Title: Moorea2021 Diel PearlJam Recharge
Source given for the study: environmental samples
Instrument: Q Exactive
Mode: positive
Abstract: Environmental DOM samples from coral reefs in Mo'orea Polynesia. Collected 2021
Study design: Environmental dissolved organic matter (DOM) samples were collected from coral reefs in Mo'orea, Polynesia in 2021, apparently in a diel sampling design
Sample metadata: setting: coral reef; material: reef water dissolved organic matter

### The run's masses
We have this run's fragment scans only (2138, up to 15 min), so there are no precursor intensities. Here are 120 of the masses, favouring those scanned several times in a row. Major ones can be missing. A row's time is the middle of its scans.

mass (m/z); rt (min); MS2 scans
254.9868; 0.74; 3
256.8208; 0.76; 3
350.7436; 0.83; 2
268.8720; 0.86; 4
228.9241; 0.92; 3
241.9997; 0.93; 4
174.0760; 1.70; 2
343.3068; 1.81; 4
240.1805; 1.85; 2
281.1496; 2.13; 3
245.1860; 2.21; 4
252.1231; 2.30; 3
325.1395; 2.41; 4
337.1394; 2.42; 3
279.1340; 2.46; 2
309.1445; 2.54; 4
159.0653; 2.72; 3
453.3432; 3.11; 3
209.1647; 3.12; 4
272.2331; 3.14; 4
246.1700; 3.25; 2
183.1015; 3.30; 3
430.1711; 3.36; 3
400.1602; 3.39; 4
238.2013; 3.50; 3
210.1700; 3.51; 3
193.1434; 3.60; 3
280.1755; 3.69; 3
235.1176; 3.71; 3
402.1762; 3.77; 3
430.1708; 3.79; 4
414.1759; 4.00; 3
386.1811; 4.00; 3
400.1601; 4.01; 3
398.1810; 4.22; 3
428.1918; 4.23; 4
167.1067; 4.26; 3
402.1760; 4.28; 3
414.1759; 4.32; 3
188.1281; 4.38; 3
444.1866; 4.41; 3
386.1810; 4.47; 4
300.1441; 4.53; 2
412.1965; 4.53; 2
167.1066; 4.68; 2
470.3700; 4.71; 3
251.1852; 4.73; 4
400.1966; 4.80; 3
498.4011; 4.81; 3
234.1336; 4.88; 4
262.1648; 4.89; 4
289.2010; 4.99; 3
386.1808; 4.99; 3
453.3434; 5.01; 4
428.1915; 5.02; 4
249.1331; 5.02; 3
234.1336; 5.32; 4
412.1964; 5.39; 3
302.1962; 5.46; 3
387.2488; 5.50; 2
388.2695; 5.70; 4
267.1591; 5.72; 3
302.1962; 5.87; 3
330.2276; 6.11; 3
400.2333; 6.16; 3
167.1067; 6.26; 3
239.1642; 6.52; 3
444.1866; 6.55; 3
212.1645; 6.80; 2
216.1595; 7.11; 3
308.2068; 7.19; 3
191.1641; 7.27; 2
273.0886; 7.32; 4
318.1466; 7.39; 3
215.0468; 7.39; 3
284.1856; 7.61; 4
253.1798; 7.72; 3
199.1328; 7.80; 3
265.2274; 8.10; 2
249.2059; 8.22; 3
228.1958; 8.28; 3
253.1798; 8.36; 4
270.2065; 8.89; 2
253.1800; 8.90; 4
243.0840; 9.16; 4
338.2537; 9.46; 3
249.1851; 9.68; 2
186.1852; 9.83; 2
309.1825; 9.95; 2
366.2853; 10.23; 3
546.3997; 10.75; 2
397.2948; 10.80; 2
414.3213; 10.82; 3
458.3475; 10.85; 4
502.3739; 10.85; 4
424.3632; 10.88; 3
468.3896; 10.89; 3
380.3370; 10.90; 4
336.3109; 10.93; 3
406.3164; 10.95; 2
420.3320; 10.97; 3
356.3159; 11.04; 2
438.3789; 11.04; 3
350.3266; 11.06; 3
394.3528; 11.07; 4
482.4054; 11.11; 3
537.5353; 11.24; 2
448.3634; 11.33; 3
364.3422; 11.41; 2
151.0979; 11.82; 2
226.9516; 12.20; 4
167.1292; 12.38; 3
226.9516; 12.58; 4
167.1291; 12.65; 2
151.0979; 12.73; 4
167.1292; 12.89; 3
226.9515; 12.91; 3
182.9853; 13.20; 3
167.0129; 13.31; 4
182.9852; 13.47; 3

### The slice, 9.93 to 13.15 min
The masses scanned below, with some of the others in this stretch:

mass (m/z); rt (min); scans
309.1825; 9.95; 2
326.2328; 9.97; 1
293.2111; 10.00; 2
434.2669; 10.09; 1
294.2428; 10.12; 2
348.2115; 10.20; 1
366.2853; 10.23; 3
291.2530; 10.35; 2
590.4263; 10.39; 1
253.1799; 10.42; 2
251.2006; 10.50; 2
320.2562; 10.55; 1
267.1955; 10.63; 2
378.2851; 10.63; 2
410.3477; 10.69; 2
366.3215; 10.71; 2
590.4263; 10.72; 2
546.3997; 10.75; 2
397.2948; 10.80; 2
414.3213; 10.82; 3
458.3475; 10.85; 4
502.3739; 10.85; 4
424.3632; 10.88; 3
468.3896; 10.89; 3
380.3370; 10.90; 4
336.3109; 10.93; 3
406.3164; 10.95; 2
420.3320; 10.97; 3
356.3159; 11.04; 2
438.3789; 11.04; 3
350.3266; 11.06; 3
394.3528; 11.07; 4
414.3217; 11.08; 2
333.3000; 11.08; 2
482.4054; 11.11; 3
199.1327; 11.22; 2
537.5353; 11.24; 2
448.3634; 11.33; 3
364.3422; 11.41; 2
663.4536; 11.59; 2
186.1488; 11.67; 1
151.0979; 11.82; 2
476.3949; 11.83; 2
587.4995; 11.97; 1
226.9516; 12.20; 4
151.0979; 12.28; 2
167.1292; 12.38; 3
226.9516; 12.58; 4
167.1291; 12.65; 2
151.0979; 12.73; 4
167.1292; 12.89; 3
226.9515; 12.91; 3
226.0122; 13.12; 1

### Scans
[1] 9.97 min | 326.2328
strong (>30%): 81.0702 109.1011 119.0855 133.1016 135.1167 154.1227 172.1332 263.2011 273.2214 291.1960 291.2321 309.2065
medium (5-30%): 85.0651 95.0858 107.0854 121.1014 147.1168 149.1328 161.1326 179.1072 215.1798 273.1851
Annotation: Best ion formula, uncertain: C18H32NO4+. Estimated probability 0.81.
Assigned peaks:
  m/z 81.0702 C6H9+
  m/z 85.0651 C5H9O+
  m/z 95.0858 C7H11+
  m/z 107.0854 C8H11+
  m/z 109.1011 C8H13+
  m/z 119.0855 C9H11+
  m/z 121.1014 C9H13+
  m/z 133.1016 C10H13+
  m/z 135.1167 C10H15+
  m/z 147.1168 C11H15+
  m/z 149.1328 C11H17+
  m/z 154.1227 C9H16NO+
  m/z 161.1326 C12H17+
  m/z 172.1332 C9H18NO2+
  m/z 179.1072 C11H15O2+
  m/z 215.1798 C16H23+
  m/z 263.2011 C17H27O2+
  m/z 273.1851 C18H25O2+
  m/z 291.1960 C18H27O3+
  m/z 309.2065 C18H29O4+

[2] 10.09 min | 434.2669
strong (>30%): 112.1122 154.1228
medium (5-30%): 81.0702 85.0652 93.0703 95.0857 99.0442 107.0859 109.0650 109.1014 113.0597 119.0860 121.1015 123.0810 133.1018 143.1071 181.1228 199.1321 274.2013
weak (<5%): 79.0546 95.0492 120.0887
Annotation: Best ion formula, uncertain: C21H41NO6P+. Another ion of the same compound would help confirm this. Estimated probability 0.76.
Assigned peaks:
  m/z 79.0546 C6H7+
  m/z 81.0702 C6H9+
  m/z 85.0652 C5H9O+
  m/z 93.0703 C7H9+
  m/z 95.0492 C6H7O+
  m/z 95.0857 C7H11+
  m/z 99.0442 C5H7O2+
  m/z 107.0859 C8H11+
  m/z 109.0650 C7H9O+
  m/z 109.1014 C8H13+
  m/z 112.1122 C7H14N+
  m/z 113.0597 C6H9O2+
  m/z 119.0860 C9H11+
  m/z 121.1015 C9H13+
  m/z 123.0810 C8H11O+
  m/z 133.1018 C10H13+
  m/z 143.1071 C8H15O2+
  m/z 154.1228 C9H16NO+
  m/z 181.1228 C11H17O2+
  m/z 199.1321 C11H19O3+

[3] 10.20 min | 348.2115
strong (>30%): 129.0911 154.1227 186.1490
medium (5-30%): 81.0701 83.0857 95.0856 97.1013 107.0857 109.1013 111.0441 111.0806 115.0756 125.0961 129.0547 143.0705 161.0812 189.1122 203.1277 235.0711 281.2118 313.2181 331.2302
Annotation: Small ions: 161.0812 C7H13O4+, 154.1227 C9H16NO+, 143.0705 C7H11O3+, 129.0911 C7H13O2+, 129.0547 C6H9O3+, 125.0961 C8H13O+, 115.0756 C6H11O2+, 111.0806 C7H11O+, 111.0441 C6H7O2+, 109.1013 C8H13+, 107.0857 C8H11+, 97.1013 C7H13+, 95.0856 C7H11+, 83.0857 C6H11+, 81.0701 C6H9+.

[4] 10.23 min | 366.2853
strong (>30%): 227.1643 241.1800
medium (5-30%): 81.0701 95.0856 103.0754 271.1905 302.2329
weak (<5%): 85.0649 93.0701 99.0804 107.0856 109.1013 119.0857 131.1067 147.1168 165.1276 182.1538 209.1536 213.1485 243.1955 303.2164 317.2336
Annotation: Best ion formula, uncertain: C18H40NO6+. Another ion of the same compound would help confirm this. Some main peaks are unassigned, so the spectrum may be mixed.

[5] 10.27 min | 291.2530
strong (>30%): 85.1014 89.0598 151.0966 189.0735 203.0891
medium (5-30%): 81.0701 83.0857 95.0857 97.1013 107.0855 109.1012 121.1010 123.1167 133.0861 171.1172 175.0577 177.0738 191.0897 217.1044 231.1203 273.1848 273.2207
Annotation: Tentatively 2-[2-(2-decoxyethoxy)ethoxy]ethanol, CCCCCCCCCCOCCOCCOCCO or a related isomer (C16H34O4, [M+H]+). Estimated probability 0.51.
Assigned peaks:
  m/z 81.0701 C6H9+
  m/z 83.0857 C6H11+
  m/z 85.1014 C6H13+
  m/z 95.0857 C7H11+
  m/z 97.1013 C7H13+
  m/z 107.0855 C8H11+
  m/z 109.1012 C8H13+
  m/z 121.1010 C9H13+
  m/z 123.1167 C9H15+
  m/z 151.0966 C6H15O4+

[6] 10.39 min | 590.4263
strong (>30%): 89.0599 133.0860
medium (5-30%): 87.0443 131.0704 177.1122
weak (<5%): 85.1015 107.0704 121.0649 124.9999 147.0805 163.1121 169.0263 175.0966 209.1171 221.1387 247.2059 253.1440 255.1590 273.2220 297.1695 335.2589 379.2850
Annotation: Tentatively CCCCCCCCCc1ccc(OCCOCCOCCOCCOCCOCCOCCOCCO)cc1 or a related isomer (C31H56O9, [M+NH4]+). Estimated probability 0.52. Class: Phenol ethers.
Structure candidates for C31H56O9 [M+NH4]+, most likely first:
  CCCCCCCCCc1ccc(OCCOCCOCCOCCOCCOCCOCCOCCO)cc1 (0.30)
  CCCCCCC(C)(C)c1ccc(OCCOCCOCCOCCOCCOCCOCCOCCO)cc1 (0.20)
  not listed (0.50)
Assigned peaks:
  m/z 87.0443 C4H7O2+
  m/z 131.0704 C6H11O3+
  m/z 209.1171 C12H17O3+

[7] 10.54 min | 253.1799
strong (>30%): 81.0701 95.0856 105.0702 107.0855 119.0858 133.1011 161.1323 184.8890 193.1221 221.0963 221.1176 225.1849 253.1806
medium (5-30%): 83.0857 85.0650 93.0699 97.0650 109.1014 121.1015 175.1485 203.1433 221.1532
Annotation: The ion is C15H25O3+. Estimated probability 1.00.
Assigned peaks:
  m/z 81.0701 C6H9+
  m/z 83.0857 C6H11+
  m/z 85.0650 C5H9O+
  m/z 93.0699 C7H9+
  m/z 95.0856 C7H11+
  m/z 97.0650 C6H9O+
  m/z 105.0702 C8H9+
  m/z 107.0855 C8H11+
  m/z 109.1014 C8H13+
  m/z 119.0858 C9H11+
  m/z 121.1015 C9H13+
  m/z 133.1011 C10H13+
  m/z 161.1323 C12H17+
  m/z 175.1485 C13H19+
  m/z 193.1221 C12H17O2+
  m/z 203.1433 C14H19O+
  m/z 221.1532 C14H21O2+
  m/z 225.1849 C14H25O2+
  m/z 253.1806 precursor

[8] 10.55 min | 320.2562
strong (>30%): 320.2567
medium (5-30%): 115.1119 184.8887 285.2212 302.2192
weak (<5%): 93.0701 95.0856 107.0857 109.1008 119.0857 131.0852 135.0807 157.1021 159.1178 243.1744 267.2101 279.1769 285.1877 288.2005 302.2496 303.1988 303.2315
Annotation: The ion is C18H35NNaO2+. Another ion of the same compound would help confirm this.

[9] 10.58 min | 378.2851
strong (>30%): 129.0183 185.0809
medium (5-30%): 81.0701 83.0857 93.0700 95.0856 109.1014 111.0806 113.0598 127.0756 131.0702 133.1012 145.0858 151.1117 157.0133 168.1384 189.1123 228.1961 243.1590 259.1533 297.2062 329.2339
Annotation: Likely formula C19H36O6 ([M+NH4]+, ion C19H40NO6+). This scan alone may not settle the call. Estimated probability 0.84.
Assigned peaks:
  m/z 81.0701 C6H9+
  m/z 83.0857 C6H11+
  m/z 93.0700 C7H9+
  m/z 95.0856 C7H11+
  m/z 109.1014 C8H13+
  m/z 111.0806 C7H11O+
  m/z 113.0598 C6H9O2+
  m/z 127.0756 C7H11O2+
  m/z 129.0183 C5H5O4+
  m/z 131.0702 C6H11O3+
  m/z 133.1012 C10H13+
  m/z 145.0858 C7H13O3+
  m/z 151.1117 C10H15O+
  m/z 168.1384 C10H18NO+
  m/z 185.0809 C9H13O4+
  m/z 189.1123 C9H17O4+
  m/z 228.1961 C13H26NO2+
  m/z 297.2062 C17H29O4+

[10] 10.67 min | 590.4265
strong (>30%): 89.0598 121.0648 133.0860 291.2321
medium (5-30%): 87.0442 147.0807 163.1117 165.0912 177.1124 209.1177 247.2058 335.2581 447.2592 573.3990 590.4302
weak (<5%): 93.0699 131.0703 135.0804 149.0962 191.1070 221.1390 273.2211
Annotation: Tentatively CCCCCCCCCc1ccc(OCCOCCOCCOCCOCCOCCOCCOCCO)cc1 or a related isomer (C31H56O9, [M+NH4]+). Estimated probability 0.52. Class: Phenol ethers.
Structure candidates for C31H56O9 [M+NH4]+, most likely first:
  CCCCCCCCCc1ccc(OCCOCCOCCOCCOCCOCCOCCOCCO)cc1 (0.30)
  CCCCCCC(C)(C)c1ccc(OCCOCCOCCOCCOCCOCCOCCOCCO)cc1 (0.20)
  not listed (0.50)
Assigned peaks:
  m/z 87.0442 C4H7O2+
  m/z 121.0648 C8H9O+
  m/z 131.0703 C6H11O3+
  m/z 147.0807 C10H11O+
  m/z 149.0962 C10H13O+
  m/z 163.1117 C11H15O+
  m/z 165.0912 C10H13O2+
  m/z 209.1177 C12H17O3+
  m/z 247.2058 C17H27O+
  m/z 291.2321 C19H31O2+
  m/z 447.2592 C22H39O9+
  m/z 573.3990 C31H57O9+
  m/z 590.4302 precursor

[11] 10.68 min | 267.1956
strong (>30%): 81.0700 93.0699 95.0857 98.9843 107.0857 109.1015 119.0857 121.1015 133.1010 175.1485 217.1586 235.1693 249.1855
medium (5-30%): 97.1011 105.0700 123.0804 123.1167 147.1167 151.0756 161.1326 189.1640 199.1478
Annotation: Likely formula C16H26O3 ([M+H]+, ion C16H27O3+). Estimated probability 0.84.
Structure candidates for C16H26O3 [M+H]+, most likely first:
  COC(=O)C=C(C)CCC=C(C)CCC1OC1(C)C (0.16)
  methyl 5-methoxytetradeca-6,8,11-trienoate, CCC=CCC=CC=CC(CCCC(=O)OC)OC (0.03)
  not listed (0.81)
Assigned peaks:
  m/z 81.0700 C6H9+
  m/z 93.0699 C7H9+
  m/z 95.0857 C7H11+
  m/z 97.1011 C7H13+
  m/z 105.0700 C8H9+
  m/z 107.0857 C8H11+
  m/z 109.1015 C8H13+
  m/z 119.0857 C9H11+
  m/z 121.1015 C9H13+
  m/z 123.0804 C8H11O+
  m/z 123.1167 C9H15+
  m/z 133.1010 C10H13+
  m/z 147.1167 C11H15+
  m/z 151.0756 C9H11O2+
  m/z 161.1326 C12H17+
  m/z 175.1485 C13H19+
  m/z 189.1640 C14H21+
  m/z 199.1478 C15H19+
  m/z 217.1586 C15H21O+
  m/z 235.1693 C15H23O2+
  m/z 249.1855 C16H25O2+

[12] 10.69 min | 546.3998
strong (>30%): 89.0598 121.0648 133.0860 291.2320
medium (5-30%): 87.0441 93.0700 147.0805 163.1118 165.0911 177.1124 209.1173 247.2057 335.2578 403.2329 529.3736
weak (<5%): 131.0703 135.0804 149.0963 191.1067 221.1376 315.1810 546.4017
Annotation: Tentatively CCCCCCCCCc1ccc(OCCOCCOCCOCCOCCOCCOCCO)cc1 or a related isomer (C29H52O8, [M+NH4]+). Estimated probability 0.52. Class: Benzene and substituted derivatives.
Structure candidates for C29H52O8 [M+NH4]+, most likely first:
  CCCCCCCCCc1ccc(OCCOCCOCCOCCOCCOCCOCCO)cc1 (0.22)
  CCCCCCC(C)(C)c1ccc(OCCOCCOCCOCCOCCOCCOCCO)cc1 (0.18)
  not listed (0.60)
Assigned peaks:
  m/z 87.0441 C4H7O2+
  m/z 93.0700 C7H9+
  m/z 121.0648 C8H9O+
  m/z 147.0805 C10H11O+
  m/z 163.1118 C11H15O+
  m/z 165.0911 C10H13O2+
  m/z 209.1173 C12H17O3+
  m/z 247.2057 C17H27O+
  m/z 291.2320 C19H31O2+
  m/z 403.2329 C20H35O8+
  m/z 529.3736 C29H53O8+
  m/z 546.4017 precursor

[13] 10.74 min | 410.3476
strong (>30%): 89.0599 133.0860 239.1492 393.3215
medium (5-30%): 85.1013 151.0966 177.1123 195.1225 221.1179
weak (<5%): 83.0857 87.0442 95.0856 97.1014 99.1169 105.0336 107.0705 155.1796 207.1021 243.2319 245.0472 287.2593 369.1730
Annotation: Tentatively 2-[2-[2-[2-(2-undecoxyethoxy)ethoxy]ethoxy]ethoxy]ethanol, CCCCCCCCCCCOCCOCCOCCOCCOCCO or a related isomer (C21H44O6, [M+NH4]+). Estimated probability 0.65. Class: Organooxygen compounds.
Assigned peaks:
  m/z 85.1013 C6H13+
  m/z 97.1014 C7H13+
  m/z 105.0336 C7H5O+
  m/z 151.0966 C6H15O4+
  m/z 195.1225 C8H19O5+
  m/z 239.1492 C10H23O6+
  m/z 393.3215 C21H45O6+

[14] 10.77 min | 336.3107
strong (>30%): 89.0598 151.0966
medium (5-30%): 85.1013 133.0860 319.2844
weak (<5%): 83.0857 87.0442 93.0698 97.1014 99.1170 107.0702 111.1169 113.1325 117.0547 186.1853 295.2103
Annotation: Likely Triethylene Glycol Monododecyl Ether, CCCCCCCCCCCCOCCOCCOCCO or a close isomer (C18H38O4, [M+NH4]+). Estimated probability 0.72. Class: Organooxygen compounds.
Assigned peaks:
  m/z 85.1013 C6H13+
  m/z 107.0702 C4H11O3+
  m/z 151.0966 C6H15O4+
  m/z 319.2844 C18H39O4+

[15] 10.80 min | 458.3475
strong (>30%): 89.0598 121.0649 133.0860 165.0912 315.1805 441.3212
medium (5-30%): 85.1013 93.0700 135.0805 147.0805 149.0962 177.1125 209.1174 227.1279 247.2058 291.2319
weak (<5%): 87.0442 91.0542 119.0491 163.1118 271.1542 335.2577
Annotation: Likely formula C25H44O6 ([M+NH4]+, ion C25H48NO6+). Estimated probability 1.00. Class: Benzene and substituted derivatives.
Structure candidates for C25H44O6 [M+NH4]+, most likely first:
  CCCCCCC(C)(C)c1ccc(OCCOCCOCCOCCOCCO)cc1 (0.28)
  CCCCCCCCCc1ccc(OCCOCCOCCOCCOCCO)cc1 (0.14)
  not listed (0.58)
Assigned peaks:
  m/z 85.1013 C6H13+
  m/z 93.0700 C7H9+
  m/z 121.0649 C8H9O+
  m/z 135.0805 C9H11O+
  m/z 147.0805 C10H11O+
  m/z 149.0962 C10H13O+
  m/z 163.1118 C11H15O+
  m/z 165.0912 C10H13O2+
  m/z 209.1174 C12H17O3+
  m/z 227.1279 C12H19O4+
  m/z 247.2058 C17H27O+
  m/z 271.1542 C14H23O5+
  m/z 315.1805 C16H27O6+
  m/z 441.3212 C25H45O6+

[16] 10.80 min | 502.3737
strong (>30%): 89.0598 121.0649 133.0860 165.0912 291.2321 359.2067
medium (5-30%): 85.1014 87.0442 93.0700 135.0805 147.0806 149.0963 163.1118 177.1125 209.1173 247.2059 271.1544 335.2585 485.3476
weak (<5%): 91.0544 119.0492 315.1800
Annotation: Likely formula C27H48O7 ([M+NH4]+, ion C27H52NO7+). Estimated probability 1.00. Class: Benzene and substituted derivatives.
Structure candidates for C27H48O7 [M+NH4]+, most likely first:
  CCCCCCC(C)(C)c1ccc(OCCOCCOCCOCCOCCOCCO)cc1 (0.21)
  CCCCCCCCCc1ccc(OCCOCCOCCOCCOCCOCCO)cc1 (0.14)
  not listed (0.65)
Assigned peaks:
  m/z 85.1014 C6H13+
  m/z 87.0442 C4H7O2+
  m/z 93.0700 C7H9+
  m/z 121.0649 C8H9O+
  m/z 135.0805 C9H11O+
  m/z 147.0806 C10H11O+
  m/z 149.0963 C10H13O+
  m/z 163.1118 C11H15O+
  m/z 165.0912 C10H13O2+
  m/z 209.1173 C12H17O3+
  m/z 247.2059 C17H27O+
  m/z 271.1544 C14H23O5+
  m/z 359.2067 C18H31O7+
  m/z 485.3476 C27H49O7+

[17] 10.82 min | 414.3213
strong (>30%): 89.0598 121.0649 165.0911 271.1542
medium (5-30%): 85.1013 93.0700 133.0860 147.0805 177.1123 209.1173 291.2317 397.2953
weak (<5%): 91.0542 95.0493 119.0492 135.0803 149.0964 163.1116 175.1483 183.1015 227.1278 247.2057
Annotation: Likely formula C23H40O5 ([M+NH4]+, ion C23H44NO5+). Estimated probability 1.00.
Assigned peaks:
  m/z 85.1013 C6H13+
  m/z 93.0700 C7H9+
  m/z 121.0649 C8H9O+
  m/z 147.0805 C10H11O+
  m/z 165.0911 C10H13O2+
  m/z 183.1015 C10H15O3+
  m/z 209.1173 C12H17O3+
  m/z 271.1542 C14H23O5+
  m/z 397.2953 C23H41O5+

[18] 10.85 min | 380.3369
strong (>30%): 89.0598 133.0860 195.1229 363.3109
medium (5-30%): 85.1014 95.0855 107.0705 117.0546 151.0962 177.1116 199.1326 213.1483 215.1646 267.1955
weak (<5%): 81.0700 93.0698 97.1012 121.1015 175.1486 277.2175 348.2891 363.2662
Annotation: Likely 3,6,9,12-Tetraoxatetracosan-1-ol, CCCCCCCCCCCCOCCOCCOCCOCCO or a close isomer (C20H42O5, [M+NH4]+). Estimated probability 0.80. Class: Organooxygen compounds.
Assigned peaks:
  m/z 85.1014 C6H13+
  m/z 95.0855 C7H11+
  m/z 107.0705 C4H11O3+
  m/z 117.0546 C5H9O3+
  m/z 151.0962 C6H15O4+
  m/z 195.1229 C8H19O5+
  m/z 199.1326 C11H19O3+
  m/z 363.3109 C20H43O5+

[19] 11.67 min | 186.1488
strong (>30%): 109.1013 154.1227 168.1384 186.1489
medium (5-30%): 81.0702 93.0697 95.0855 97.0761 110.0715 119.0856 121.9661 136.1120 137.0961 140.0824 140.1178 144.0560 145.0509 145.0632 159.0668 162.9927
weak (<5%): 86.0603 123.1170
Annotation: Likely formula C10H19NO2 ([M+H]+, ion C10H20NO2+). Estimated probability 0.89.
Structure candidates for C10H19NO2 [M+H]+, most likely first:
  methyl 2-[1-(aminomethyl)cyclohexyl]acetate, COC(=O)CC1(CN)CCCCC1 (0.20)
  not listed (0.80)
Assigned peaks:
  m/z 81.0702 C6H9+
  m/z 86.0603 C4H8NO+
  m/z 93.0697 C7H9+
  m/z 95.0855 C7H11+
  m/z 109.1013 C8H13+
  m/z 119.0856 C9H11+
  m/z 123.1170 C9H15+
  m/z 136.1120 C9H14N+
  m/z 137.0961 C9H13O+
  m/z 154.1227 C9H16NO+
  m/z 168.1384 C10H18NO+
  m/z 186.1489 precursor

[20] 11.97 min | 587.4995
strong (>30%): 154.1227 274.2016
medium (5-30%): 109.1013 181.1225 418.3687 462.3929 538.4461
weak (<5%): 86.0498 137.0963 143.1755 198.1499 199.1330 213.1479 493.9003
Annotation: Best ion formula, uncertain: C33H67N2O6+. Another ion of the same compound would help confirm this. Estimated probability 0.82.
Assigned peaks:
  m/z 109.1013 C8H13+
  m/z 154.1227 C9H16NO+
  m/z 181.1225 C11H17O2+
  m/z 199.1330 C11H19O3+
  m/z 213.1479 C12H21O3+
  m/z 274.2016 C14H28NO4+
  m/z 538.4461 C32H60NO5+

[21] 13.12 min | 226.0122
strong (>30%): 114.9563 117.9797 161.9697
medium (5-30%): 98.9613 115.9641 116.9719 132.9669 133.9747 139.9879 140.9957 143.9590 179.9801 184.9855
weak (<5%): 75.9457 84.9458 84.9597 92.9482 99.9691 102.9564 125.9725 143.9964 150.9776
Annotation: Reads as inorganic or metal-containing ion. Estimated probability 0.80.

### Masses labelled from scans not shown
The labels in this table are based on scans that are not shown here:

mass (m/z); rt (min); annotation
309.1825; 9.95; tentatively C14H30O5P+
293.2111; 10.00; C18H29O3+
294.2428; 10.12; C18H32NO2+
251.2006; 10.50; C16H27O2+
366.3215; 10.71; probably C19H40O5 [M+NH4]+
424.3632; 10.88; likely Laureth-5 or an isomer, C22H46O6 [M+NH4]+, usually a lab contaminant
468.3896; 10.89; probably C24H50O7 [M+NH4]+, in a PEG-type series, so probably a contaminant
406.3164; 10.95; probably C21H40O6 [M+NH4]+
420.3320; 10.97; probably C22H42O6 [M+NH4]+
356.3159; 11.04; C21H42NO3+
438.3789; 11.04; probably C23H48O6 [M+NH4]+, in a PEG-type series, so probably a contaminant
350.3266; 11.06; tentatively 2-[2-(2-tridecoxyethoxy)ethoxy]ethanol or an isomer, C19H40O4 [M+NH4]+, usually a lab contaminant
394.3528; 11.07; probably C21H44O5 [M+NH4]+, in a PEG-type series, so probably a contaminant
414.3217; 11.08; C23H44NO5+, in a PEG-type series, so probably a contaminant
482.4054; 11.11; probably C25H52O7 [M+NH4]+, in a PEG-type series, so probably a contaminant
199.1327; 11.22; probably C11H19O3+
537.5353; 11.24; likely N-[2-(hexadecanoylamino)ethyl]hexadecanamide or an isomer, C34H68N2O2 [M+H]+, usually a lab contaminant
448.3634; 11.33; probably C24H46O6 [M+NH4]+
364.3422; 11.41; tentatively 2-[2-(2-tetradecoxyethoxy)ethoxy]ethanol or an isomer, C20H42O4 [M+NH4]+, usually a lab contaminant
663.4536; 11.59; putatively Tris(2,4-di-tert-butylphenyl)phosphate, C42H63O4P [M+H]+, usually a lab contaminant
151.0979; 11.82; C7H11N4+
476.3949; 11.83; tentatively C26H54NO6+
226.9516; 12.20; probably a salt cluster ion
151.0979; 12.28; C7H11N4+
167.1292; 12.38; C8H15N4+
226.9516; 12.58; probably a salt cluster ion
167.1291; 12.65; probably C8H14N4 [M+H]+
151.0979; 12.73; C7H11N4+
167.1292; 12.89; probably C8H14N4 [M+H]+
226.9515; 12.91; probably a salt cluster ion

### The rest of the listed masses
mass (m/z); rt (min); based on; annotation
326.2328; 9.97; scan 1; tentatively C18H32NO4+
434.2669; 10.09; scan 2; tentatively C21H41NO6P+
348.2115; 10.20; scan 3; unknown
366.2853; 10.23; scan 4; tentatively C18H40NO6+ (the spectrum may be mixed)
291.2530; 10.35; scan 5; tentatively 2-[2-(2-decoxyethoxy)ethoxy]ethanol or an isomer, C16H34O4 [M+H]+, usually a lab contaminant
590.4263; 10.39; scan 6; tentatively CCCCCCCCCc1ccc(OCCOCCOCCOCCOCCOCCOCCOCCO)cc1 or an isomer, C31H56O9 [M+NH4]+, usually a lab contaminant
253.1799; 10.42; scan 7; C15H25O3+
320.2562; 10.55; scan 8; probably C18H35NNaO2+
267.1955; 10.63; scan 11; probably C16H26O3 [M+H]+
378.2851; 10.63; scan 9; probably C19H36O6 [M+NH4]+
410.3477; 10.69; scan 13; tentatively 2-[2-[2-[2-(2-undecoxyethoxy)ethoxy]ethoxy]ethoxy]ethanol or an isomer, C21H44O6 [M+NH4]+, usually a lab contaminant
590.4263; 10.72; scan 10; tentatively CCCCCCCCCc1ccc(OCCOCCOCCOCCOCCOCCOCCOCCO)cc1 or an isomer, C31H56O9 [M+NH4]+, usually a lab contaminant
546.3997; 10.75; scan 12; tentatively CCCCCCCCCc1ccc(OCCOCCOCCOCCOCCOCCOCCO)cc1 or an isomer, C29H52O8 [M+NH4]+, usually a lab contaminant
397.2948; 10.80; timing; probably [M+H]+ of the molecule that gives 414.3213 (C23H40O5), in a PEG-type series, so probably a contaminant
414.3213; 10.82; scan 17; probably C23H40O5 [M+NH4]+, in a PEG-type series, so probably a contaminant
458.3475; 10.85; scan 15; probably C25H44O6 [M+NH4]+, in a PEG-type series, so probably a contaminant
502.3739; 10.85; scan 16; probably C27H48O7 [M+NH4]+, in a PEG-type series, so probably a contaminant
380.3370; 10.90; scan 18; likely 3,6,9,12-Tetraoxatetracosan-1-ol or an isomer, C20H42O5 [M+NH4]+, usually a lab contaminant
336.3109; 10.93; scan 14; likely Triethylene Glycol Monododecyl Ether or an isomer, C18H38O4 [M+NH4]+, usually a lab contaminant
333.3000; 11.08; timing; probably [M+H]+ of the molecule that gives 350.3266 (tentatively 2-[2-(2-tridecoxyethoxy)ethoxy]ethanol or an isomer), usually a lab contaminant
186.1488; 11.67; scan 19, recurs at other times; probably C10H19NO2 [M+H]+ (perhaps background, or a peak's tail)
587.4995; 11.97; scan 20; tentatively C33H67N2O6+
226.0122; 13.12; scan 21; probably an inorganic or metal-containing ion

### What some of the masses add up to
- At 10.82 min, 2 masses probably come from one molecule, C23H40O5, in a PEG-type series, so probably a contaminant: 414.3213 [M+NH4]+ and 397.2948 [M+H]+.
- At 11.06 min, 2 masses probably come from one molecule, tentatively 2-[2-(2-tridecoxyethoxy)ethoxy]ethanol or an isomer (C19H40O4), usually a lab contaminant: 350.3266 [M+NH4]+ and 333.3000 [M+H]+.